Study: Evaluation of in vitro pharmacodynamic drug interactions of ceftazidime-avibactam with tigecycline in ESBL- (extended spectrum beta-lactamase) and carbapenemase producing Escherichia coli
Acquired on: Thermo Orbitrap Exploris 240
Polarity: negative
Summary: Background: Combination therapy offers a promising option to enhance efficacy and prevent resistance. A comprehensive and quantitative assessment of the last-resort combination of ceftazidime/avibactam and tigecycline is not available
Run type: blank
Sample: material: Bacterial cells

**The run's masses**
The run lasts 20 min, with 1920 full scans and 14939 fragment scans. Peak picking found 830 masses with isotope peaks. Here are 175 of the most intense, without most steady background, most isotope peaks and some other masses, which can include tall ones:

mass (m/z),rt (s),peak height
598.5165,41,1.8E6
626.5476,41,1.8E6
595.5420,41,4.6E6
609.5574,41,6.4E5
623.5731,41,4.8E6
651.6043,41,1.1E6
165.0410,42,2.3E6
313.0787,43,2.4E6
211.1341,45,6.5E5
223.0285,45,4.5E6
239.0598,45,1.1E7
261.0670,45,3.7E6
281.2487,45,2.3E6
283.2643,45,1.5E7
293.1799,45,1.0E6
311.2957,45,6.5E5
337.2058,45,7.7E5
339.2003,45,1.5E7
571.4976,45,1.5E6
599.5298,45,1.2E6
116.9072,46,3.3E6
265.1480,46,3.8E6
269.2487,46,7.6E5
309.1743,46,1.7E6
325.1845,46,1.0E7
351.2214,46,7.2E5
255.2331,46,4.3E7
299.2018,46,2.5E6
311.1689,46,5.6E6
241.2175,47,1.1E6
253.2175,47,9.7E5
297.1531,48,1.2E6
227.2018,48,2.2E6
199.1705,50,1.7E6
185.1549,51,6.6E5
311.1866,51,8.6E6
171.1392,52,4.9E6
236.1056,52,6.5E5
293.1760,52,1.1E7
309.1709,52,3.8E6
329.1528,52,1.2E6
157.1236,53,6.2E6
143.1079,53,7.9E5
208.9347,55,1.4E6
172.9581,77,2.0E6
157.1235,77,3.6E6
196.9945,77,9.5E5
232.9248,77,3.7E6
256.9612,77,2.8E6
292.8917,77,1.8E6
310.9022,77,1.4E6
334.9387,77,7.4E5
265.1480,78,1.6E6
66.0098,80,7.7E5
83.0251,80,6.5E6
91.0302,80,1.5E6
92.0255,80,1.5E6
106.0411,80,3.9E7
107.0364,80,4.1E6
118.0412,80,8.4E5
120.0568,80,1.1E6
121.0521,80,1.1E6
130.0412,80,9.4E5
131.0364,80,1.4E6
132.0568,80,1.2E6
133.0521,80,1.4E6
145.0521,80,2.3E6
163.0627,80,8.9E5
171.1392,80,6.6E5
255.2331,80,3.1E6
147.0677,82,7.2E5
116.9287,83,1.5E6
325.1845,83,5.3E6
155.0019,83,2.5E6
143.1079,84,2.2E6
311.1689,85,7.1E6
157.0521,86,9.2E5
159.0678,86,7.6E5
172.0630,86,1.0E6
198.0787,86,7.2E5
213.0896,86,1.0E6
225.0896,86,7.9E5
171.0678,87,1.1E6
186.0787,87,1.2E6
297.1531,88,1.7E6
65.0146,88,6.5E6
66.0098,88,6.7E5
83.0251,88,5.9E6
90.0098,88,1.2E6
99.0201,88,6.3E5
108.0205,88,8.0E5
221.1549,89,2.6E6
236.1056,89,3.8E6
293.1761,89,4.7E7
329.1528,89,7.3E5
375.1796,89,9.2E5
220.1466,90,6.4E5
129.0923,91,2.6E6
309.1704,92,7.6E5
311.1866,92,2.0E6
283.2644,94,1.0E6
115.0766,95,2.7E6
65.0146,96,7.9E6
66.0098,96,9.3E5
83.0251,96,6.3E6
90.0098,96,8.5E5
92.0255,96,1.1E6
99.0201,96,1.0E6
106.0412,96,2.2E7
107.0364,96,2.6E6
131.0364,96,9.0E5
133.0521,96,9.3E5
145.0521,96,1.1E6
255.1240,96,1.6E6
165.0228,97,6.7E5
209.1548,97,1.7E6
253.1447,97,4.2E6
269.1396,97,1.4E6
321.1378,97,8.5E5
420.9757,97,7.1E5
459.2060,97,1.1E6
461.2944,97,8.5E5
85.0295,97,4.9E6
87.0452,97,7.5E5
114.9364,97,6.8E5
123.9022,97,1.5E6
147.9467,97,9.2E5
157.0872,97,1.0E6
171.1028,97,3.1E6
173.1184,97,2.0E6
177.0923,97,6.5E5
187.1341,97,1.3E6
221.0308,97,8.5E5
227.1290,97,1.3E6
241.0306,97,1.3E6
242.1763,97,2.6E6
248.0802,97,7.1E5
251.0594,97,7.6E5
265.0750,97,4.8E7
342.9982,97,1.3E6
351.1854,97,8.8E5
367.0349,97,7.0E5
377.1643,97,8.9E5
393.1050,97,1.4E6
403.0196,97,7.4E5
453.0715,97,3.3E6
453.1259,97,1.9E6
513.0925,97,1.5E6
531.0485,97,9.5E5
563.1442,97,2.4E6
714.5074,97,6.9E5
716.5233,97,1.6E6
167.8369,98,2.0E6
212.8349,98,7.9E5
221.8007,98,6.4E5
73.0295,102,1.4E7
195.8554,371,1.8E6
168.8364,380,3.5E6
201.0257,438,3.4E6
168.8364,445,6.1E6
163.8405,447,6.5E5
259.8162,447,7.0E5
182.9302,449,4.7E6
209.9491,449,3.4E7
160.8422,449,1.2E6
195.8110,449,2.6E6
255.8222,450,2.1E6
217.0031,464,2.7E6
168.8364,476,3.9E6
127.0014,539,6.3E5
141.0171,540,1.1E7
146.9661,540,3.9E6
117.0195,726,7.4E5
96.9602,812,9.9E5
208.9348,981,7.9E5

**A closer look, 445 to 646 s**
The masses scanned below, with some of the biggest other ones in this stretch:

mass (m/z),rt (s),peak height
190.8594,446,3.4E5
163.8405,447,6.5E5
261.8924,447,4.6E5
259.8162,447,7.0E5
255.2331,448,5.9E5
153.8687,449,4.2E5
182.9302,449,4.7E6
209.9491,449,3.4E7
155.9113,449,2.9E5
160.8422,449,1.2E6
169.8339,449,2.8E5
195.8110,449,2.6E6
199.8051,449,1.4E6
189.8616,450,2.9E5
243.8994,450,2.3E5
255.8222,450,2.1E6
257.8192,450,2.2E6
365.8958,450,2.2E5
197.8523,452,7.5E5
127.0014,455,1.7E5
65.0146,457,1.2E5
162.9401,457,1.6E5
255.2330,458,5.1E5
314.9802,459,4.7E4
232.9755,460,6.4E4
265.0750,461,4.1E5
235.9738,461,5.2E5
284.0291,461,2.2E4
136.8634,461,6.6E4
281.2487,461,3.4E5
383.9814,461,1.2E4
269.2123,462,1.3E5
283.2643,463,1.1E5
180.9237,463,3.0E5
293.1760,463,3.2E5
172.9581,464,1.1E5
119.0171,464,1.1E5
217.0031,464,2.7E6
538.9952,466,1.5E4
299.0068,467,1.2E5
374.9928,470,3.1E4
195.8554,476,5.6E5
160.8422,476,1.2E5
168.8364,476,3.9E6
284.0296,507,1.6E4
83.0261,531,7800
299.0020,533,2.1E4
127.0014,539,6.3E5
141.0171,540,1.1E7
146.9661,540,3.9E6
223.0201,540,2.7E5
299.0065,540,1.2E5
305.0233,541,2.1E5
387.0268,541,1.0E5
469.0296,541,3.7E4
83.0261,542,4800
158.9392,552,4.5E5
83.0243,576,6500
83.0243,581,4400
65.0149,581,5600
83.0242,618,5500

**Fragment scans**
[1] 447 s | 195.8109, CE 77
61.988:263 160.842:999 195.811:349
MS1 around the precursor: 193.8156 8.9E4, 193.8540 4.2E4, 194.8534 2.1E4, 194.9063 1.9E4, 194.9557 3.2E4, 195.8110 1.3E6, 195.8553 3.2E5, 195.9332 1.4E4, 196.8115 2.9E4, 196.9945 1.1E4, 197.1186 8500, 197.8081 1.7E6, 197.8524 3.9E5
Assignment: Reads as inorganic or metal-containing ion. A better scan would help confirm this. (p = 0.78)

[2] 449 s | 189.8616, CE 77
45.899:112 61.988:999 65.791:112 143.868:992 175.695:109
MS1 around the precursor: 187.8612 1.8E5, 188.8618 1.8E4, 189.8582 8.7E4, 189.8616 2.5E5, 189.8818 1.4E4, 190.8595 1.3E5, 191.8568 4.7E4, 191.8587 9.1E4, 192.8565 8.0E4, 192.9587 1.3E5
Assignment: Reads as inorganic or metal-containing ion. (p = 0.80)

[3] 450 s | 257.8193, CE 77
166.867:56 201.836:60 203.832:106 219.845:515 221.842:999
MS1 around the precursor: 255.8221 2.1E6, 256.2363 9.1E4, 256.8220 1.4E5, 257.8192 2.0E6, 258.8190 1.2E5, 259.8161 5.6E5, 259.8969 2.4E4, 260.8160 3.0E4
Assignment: Reads as inorganic or metal-containing ion. (p = 0.80)

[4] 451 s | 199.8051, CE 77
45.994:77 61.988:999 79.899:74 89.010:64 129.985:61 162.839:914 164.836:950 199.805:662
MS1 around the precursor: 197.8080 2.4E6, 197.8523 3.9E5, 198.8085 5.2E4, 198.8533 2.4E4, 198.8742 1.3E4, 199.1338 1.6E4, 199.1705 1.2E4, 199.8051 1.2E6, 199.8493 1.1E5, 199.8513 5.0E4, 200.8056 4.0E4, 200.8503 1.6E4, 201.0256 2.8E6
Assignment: Reads as inorganic or metal-containing ion. A better scan would help confirm this. (p = 0.78)

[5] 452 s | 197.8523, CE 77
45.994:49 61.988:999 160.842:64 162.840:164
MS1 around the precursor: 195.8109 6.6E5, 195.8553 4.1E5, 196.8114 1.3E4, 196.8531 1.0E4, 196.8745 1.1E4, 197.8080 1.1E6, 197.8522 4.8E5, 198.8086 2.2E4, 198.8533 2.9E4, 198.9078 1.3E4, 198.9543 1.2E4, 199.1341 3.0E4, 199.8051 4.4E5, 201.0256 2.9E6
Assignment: Reads as inorganic or metal-containing ion. (p = 0.80) The spectrum may be mixed.

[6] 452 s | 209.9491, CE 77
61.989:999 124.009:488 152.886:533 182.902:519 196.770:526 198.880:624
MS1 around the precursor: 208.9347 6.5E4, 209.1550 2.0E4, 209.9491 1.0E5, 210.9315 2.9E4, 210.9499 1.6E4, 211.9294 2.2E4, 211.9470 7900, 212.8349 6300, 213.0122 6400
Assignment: Reads as inorganic or metal-containing ion. (p = 0.65)

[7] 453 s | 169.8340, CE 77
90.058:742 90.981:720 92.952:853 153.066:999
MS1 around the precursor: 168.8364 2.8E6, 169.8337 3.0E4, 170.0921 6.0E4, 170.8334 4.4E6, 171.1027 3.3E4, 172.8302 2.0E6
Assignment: Reads as inorganic or metal-containing ion. A better scan would help confirm this. (p = 0.78) The spectrum may be mixed.

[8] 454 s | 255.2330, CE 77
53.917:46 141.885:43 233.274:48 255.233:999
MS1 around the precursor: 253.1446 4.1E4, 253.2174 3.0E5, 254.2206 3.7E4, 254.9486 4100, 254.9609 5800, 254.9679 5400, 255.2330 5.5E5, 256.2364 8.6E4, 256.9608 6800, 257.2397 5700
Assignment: Tentative composition C16H31O2-. A better scan would help confirm this.

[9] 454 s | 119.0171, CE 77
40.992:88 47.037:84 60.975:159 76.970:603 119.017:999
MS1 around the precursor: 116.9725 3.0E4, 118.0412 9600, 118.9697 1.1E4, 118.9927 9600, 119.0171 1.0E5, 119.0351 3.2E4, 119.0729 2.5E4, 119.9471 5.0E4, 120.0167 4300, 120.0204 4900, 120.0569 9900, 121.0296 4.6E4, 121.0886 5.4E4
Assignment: Reads as inorganic or metal-containing ion. (p = 0.80)

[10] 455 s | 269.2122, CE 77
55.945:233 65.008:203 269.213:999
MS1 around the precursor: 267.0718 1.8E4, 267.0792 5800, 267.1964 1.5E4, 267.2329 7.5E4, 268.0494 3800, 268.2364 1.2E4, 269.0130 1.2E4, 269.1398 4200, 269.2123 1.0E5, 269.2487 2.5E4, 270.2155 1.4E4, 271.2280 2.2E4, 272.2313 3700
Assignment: Composition C16H29O3-; not identified further. Possibly formed in the source.

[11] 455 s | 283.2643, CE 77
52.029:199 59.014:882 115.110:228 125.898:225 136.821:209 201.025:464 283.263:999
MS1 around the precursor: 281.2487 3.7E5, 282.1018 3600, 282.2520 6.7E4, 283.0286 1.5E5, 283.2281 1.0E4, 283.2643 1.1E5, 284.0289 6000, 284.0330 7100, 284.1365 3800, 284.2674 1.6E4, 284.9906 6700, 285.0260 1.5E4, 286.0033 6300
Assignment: Composition C18H35O2-; not identified further. The spectrum may be mixed.

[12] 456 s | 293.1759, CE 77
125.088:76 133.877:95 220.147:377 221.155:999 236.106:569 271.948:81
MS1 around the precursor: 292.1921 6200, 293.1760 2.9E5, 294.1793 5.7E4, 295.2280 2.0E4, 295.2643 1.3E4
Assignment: Tentative formulas, best first: C17H25O4- 0.86.

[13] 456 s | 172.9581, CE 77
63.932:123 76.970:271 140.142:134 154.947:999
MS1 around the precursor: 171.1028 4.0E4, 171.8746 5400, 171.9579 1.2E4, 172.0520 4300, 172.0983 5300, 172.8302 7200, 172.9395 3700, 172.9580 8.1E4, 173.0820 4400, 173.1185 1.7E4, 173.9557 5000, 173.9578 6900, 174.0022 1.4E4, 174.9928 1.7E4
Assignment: Reads as inorganic or metal-containing ion. A better scan would help confirm this. (p = 0.78)

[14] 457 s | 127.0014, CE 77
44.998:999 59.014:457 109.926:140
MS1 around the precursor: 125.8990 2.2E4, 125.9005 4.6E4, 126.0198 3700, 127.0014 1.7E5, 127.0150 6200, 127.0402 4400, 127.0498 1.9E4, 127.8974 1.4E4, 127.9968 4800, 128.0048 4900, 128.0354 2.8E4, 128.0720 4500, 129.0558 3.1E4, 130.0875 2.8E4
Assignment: Reads as salt cluster ion (C3H4O4Na-). A better scan would help confirm this. (p = 0.95)

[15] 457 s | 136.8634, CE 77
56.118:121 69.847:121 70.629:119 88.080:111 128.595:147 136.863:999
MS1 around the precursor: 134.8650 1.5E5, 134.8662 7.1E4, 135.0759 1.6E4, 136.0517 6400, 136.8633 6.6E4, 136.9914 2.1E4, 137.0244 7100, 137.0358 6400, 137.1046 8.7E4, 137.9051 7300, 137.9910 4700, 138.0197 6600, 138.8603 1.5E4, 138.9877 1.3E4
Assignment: Reads as inorganic or metal-containing ion. A better scan would help confirm this. (p = 0.78) The spectrum may be mixed.

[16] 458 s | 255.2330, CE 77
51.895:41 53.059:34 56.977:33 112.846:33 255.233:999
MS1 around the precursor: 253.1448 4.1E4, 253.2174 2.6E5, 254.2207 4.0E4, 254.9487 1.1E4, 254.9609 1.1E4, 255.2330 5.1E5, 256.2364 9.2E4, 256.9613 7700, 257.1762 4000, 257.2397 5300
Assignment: Composition C16H31O2-; not identified further. A better scan would help confirm this.

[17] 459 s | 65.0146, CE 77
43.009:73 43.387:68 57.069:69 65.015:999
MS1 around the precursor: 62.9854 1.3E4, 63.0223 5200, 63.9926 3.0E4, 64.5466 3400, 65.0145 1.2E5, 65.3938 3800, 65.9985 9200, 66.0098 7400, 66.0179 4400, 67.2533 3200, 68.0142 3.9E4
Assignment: Tentative composition C3HN2-. This ion alone may not settle the call.

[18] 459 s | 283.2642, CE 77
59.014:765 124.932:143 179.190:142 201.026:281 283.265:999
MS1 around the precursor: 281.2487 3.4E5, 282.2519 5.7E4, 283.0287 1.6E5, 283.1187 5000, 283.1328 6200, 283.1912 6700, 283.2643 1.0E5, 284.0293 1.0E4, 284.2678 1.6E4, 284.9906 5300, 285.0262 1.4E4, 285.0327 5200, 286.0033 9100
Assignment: Likely formula C18H36O2 ([M-H]-, ion C18H35O2-). (p = 0.73) The spectrum may be mixed.
Chance of each structure for C18H36O2 [M-H]-:
- 0.25 Palmityl acetate, CCCCCCCCCCCCCCCCOC(C)=O
- 0.75 not listed
Peaks:
- 59.014: C2H3O2-
- 283.265: C18H35O2- precursor

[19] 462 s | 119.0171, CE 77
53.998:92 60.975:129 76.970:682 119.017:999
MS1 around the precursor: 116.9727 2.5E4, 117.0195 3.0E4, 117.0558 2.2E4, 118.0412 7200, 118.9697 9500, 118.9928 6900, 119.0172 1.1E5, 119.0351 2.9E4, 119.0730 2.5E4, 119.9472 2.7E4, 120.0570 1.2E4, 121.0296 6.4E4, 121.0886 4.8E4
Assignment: Likely formula C4H8O2S ([M-H]-, ion C4H7O2S-). (p = 0.74).
Peaks:
- 60.975: CHOS- (C3H6O lost)
- 76.970: CHO2S- (C3H6 lost)
- 119.017: C4H7O2S- precursor

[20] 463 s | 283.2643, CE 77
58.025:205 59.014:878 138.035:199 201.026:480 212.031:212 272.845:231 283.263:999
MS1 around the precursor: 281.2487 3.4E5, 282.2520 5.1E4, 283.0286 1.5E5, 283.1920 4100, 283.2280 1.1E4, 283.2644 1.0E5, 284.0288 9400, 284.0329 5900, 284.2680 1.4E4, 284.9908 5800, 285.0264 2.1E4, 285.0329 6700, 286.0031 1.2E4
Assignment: Composition C18H35O2-; not identified further. The spectrum may be mixed.

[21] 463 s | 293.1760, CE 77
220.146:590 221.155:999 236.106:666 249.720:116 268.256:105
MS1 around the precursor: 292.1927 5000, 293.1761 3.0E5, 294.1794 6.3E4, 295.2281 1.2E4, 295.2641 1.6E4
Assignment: Tentative formulas, best first: C17H25O4- 0.71.

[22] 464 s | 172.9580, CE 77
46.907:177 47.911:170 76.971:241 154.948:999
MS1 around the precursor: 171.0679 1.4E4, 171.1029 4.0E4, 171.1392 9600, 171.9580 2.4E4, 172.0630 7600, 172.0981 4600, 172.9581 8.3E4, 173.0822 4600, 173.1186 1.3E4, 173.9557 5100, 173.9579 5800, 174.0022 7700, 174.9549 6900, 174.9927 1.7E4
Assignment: Reads as inorganic or metal-containing ion. (p = 0.80)

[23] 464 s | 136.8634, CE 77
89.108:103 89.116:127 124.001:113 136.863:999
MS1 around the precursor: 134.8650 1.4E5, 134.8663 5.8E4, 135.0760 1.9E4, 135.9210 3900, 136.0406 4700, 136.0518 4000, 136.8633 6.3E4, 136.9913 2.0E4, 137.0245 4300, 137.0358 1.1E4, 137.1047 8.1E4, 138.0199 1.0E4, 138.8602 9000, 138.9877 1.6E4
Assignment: Reads as inorganic or metal-containing ion. A better scan would help confirm this. (p = 0.72) The spectrum may be mixed.

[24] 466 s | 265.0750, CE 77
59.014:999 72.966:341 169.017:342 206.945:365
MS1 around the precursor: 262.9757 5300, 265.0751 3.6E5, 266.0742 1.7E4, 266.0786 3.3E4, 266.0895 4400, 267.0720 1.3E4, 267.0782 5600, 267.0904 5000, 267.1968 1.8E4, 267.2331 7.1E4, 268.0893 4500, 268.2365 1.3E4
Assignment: Tentative composition C10H17O6S-. (p = 0.75).
Peaks:
- 59.014: C2H3O2-
- 169.017: C4H9O5S- (C6H8O lost)

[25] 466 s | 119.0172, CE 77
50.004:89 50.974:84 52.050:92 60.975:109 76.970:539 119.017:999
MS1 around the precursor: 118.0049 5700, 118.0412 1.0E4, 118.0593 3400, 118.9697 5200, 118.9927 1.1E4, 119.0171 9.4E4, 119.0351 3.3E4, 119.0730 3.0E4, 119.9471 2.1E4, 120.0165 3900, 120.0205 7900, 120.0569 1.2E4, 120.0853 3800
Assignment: Tentative composition C4H7O2S-. (p = 0.86).
Peaks:
- 60.975: CHOS- (C3H6O lost)
- 76.970: CHO2S- (C3H6 lost)
- 119.017: C4H7O2S- precursor

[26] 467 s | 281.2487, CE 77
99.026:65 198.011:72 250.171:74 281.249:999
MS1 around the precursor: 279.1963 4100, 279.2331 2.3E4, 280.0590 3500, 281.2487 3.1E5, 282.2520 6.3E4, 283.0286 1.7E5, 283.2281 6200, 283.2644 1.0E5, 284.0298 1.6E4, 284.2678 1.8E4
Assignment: Composition C18H33O2-; not identified further. A better scan would help confirm this.

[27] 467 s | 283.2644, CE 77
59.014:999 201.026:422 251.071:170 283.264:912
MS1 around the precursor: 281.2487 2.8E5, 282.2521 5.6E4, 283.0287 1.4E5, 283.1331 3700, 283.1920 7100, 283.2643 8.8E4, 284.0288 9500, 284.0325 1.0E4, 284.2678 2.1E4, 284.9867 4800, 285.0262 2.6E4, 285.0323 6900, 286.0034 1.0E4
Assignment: Tentative composition C18H35O2-. (p = 0.68) The spectrum may be mixed.
Chance of each structure for C18H36O2 [M-H]-:
- 0.25 Palmityl acetate, CCCCCCCCCCCCCCCCOC(C)=O
- 0.75 not listed
Peaks:
- 59.014: C2H3O2-
- 283.264: C18H35O2- precursor

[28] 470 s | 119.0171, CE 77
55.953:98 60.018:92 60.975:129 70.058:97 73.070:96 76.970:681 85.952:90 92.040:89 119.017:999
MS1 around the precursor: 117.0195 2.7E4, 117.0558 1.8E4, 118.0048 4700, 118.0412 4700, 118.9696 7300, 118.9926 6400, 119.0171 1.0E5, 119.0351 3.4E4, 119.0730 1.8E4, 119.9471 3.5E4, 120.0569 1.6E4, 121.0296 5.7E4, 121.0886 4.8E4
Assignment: Tentative composition C4H7O2S-. (p = 0.77).
Peaks:
- 60.975: CHOS- (C3H6O lost)
- 76.970: CHO2S- (C3H6 lost)
- 119.017: C4H7O2S- precursor

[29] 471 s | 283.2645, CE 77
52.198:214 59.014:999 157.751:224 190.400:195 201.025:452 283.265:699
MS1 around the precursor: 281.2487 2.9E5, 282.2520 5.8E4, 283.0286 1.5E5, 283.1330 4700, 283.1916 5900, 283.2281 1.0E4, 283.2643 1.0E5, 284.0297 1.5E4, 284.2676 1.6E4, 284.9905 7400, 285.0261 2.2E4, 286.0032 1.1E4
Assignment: Likely formula C18H36O2 ([M-H]-, ion C18H35O2-). The spectrum may be mixed.

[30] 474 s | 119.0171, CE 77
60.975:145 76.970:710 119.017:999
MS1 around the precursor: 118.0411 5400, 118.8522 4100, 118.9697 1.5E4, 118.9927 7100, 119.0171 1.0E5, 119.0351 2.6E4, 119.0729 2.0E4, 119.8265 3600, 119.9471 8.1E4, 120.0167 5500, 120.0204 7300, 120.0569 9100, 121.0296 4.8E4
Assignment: Tentative composition C4H7O2S-. (p = 0.51). Class: Sulfonyls.
Peaks:
- 60.975: CHOS- (C3H6O lost)
- 76.970: CHO2S- (C3H6 lost)
- 119.017: C4H7O2S- precursor

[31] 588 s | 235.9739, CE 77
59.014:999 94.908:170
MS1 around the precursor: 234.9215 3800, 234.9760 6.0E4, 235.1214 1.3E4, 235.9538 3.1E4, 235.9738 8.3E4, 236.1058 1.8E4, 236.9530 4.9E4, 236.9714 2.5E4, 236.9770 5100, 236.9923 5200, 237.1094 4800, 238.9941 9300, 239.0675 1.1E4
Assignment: Reads as inorganic or metal-containing ion. A better scan would help confirm this. (p = 0.78)

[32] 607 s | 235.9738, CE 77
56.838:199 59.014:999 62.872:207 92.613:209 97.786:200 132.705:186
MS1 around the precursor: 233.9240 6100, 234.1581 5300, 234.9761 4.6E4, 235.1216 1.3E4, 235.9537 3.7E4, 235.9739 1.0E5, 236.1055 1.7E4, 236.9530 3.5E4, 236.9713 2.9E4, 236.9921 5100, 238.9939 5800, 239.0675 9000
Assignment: Reads as inorganic or metal-containing ion. A better scan would help confirm this. (p = 0.78)

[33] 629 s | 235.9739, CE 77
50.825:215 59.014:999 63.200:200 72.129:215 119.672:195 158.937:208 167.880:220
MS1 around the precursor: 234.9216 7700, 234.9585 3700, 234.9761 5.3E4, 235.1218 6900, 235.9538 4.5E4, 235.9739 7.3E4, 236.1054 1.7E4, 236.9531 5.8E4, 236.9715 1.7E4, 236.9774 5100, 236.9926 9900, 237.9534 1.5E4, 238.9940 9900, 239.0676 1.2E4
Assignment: Reads as inorganic or metal-containing ion. A better scan would help confirm this. (p = 0.78)

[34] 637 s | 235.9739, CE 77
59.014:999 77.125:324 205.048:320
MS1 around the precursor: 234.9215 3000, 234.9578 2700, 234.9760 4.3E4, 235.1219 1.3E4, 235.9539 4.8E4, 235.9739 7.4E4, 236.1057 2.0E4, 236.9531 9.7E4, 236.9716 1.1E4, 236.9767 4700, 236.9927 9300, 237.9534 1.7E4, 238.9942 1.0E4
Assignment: Reads as inorganic or metal-containing ion. A better scan would help confirm this. (p = 0.78)

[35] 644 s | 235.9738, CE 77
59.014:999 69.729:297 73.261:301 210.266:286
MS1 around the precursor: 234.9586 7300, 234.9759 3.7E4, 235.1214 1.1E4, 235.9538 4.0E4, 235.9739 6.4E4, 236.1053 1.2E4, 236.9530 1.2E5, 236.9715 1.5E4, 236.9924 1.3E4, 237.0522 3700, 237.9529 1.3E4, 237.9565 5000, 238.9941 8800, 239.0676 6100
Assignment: Reads as inorganic or metal-containing ion. A better scan would help confirm this. (p = 0.78)

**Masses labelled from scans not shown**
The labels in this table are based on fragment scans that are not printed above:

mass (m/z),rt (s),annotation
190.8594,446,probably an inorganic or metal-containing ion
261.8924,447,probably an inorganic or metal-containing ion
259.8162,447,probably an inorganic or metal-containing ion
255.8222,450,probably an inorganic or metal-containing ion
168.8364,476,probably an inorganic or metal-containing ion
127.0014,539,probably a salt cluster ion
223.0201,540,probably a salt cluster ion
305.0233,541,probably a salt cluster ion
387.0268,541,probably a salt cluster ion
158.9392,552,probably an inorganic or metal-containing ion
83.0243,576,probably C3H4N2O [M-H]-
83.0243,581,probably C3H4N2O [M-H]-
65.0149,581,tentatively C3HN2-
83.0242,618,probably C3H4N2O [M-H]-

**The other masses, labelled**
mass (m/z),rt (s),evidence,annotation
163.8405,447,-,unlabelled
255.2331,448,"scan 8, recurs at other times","tentatively C16H31O2- (perhaps background, or a peak's tail)"
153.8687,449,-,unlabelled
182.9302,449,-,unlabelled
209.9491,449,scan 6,probably an inorganic or metal-containing ion
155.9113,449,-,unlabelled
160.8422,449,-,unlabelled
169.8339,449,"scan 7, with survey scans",probably an isotope peak of 168.8364
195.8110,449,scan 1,probably an inorganic or metal-containing ion
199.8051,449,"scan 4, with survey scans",probably an isotope peak of 197.8080
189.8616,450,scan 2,probably an inorganic or metal-containing ion
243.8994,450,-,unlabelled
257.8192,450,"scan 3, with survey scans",probably an isotope peak of 255.8222
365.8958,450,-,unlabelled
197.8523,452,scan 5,probably an inorganic or metal-containing ion
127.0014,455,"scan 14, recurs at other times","probably a salt cluster ion (perhaps background, or a peak's tail)"
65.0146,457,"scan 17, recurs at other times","tentatively C3HN2- (perhaps background, or a peak's tail)"
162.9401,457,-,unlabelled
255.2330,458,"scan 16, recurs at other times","probably C16H31O2- (perhaps background, or a peak's tail)"
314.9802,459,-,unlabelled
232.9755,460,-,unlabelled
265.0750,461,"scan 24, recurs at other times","tentatively C10H17O6S- (perhaps background, or a peak's tail)"
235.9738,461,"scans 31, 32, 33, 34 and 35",probably an inorganic or metal-containing ion
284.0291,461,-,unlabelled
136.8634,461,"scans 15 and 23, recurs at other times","probably an inorganic or metal-containing ion (perhaps background, or a peak's tail)"
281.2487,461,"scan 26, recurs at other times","probably C18H33O2- (perhaps background, or a peak's tail)"
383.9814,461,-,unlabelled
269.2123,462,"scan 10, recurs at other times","probably C16H29O3- (perhaps background, or a peak's tail)"
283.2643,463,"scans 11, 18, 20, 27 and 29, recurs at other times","probably C18H36O2 [M-H]- (the spectrum may be mixed) (perhaps background, or a peak's tail)"
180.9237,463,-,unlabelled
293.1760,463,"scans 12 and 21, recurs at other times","unlabelled (perhaps background, or a peak's tail)"
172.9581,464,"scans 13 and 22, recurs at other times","probably an inorganic or metal-containing ion (perhaps background, or a peak's tail)"
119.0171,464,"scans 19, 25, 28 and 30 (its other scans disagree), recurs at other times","probably C4H8O2S [M-H]- (perhaps background, or a peak's tail)"
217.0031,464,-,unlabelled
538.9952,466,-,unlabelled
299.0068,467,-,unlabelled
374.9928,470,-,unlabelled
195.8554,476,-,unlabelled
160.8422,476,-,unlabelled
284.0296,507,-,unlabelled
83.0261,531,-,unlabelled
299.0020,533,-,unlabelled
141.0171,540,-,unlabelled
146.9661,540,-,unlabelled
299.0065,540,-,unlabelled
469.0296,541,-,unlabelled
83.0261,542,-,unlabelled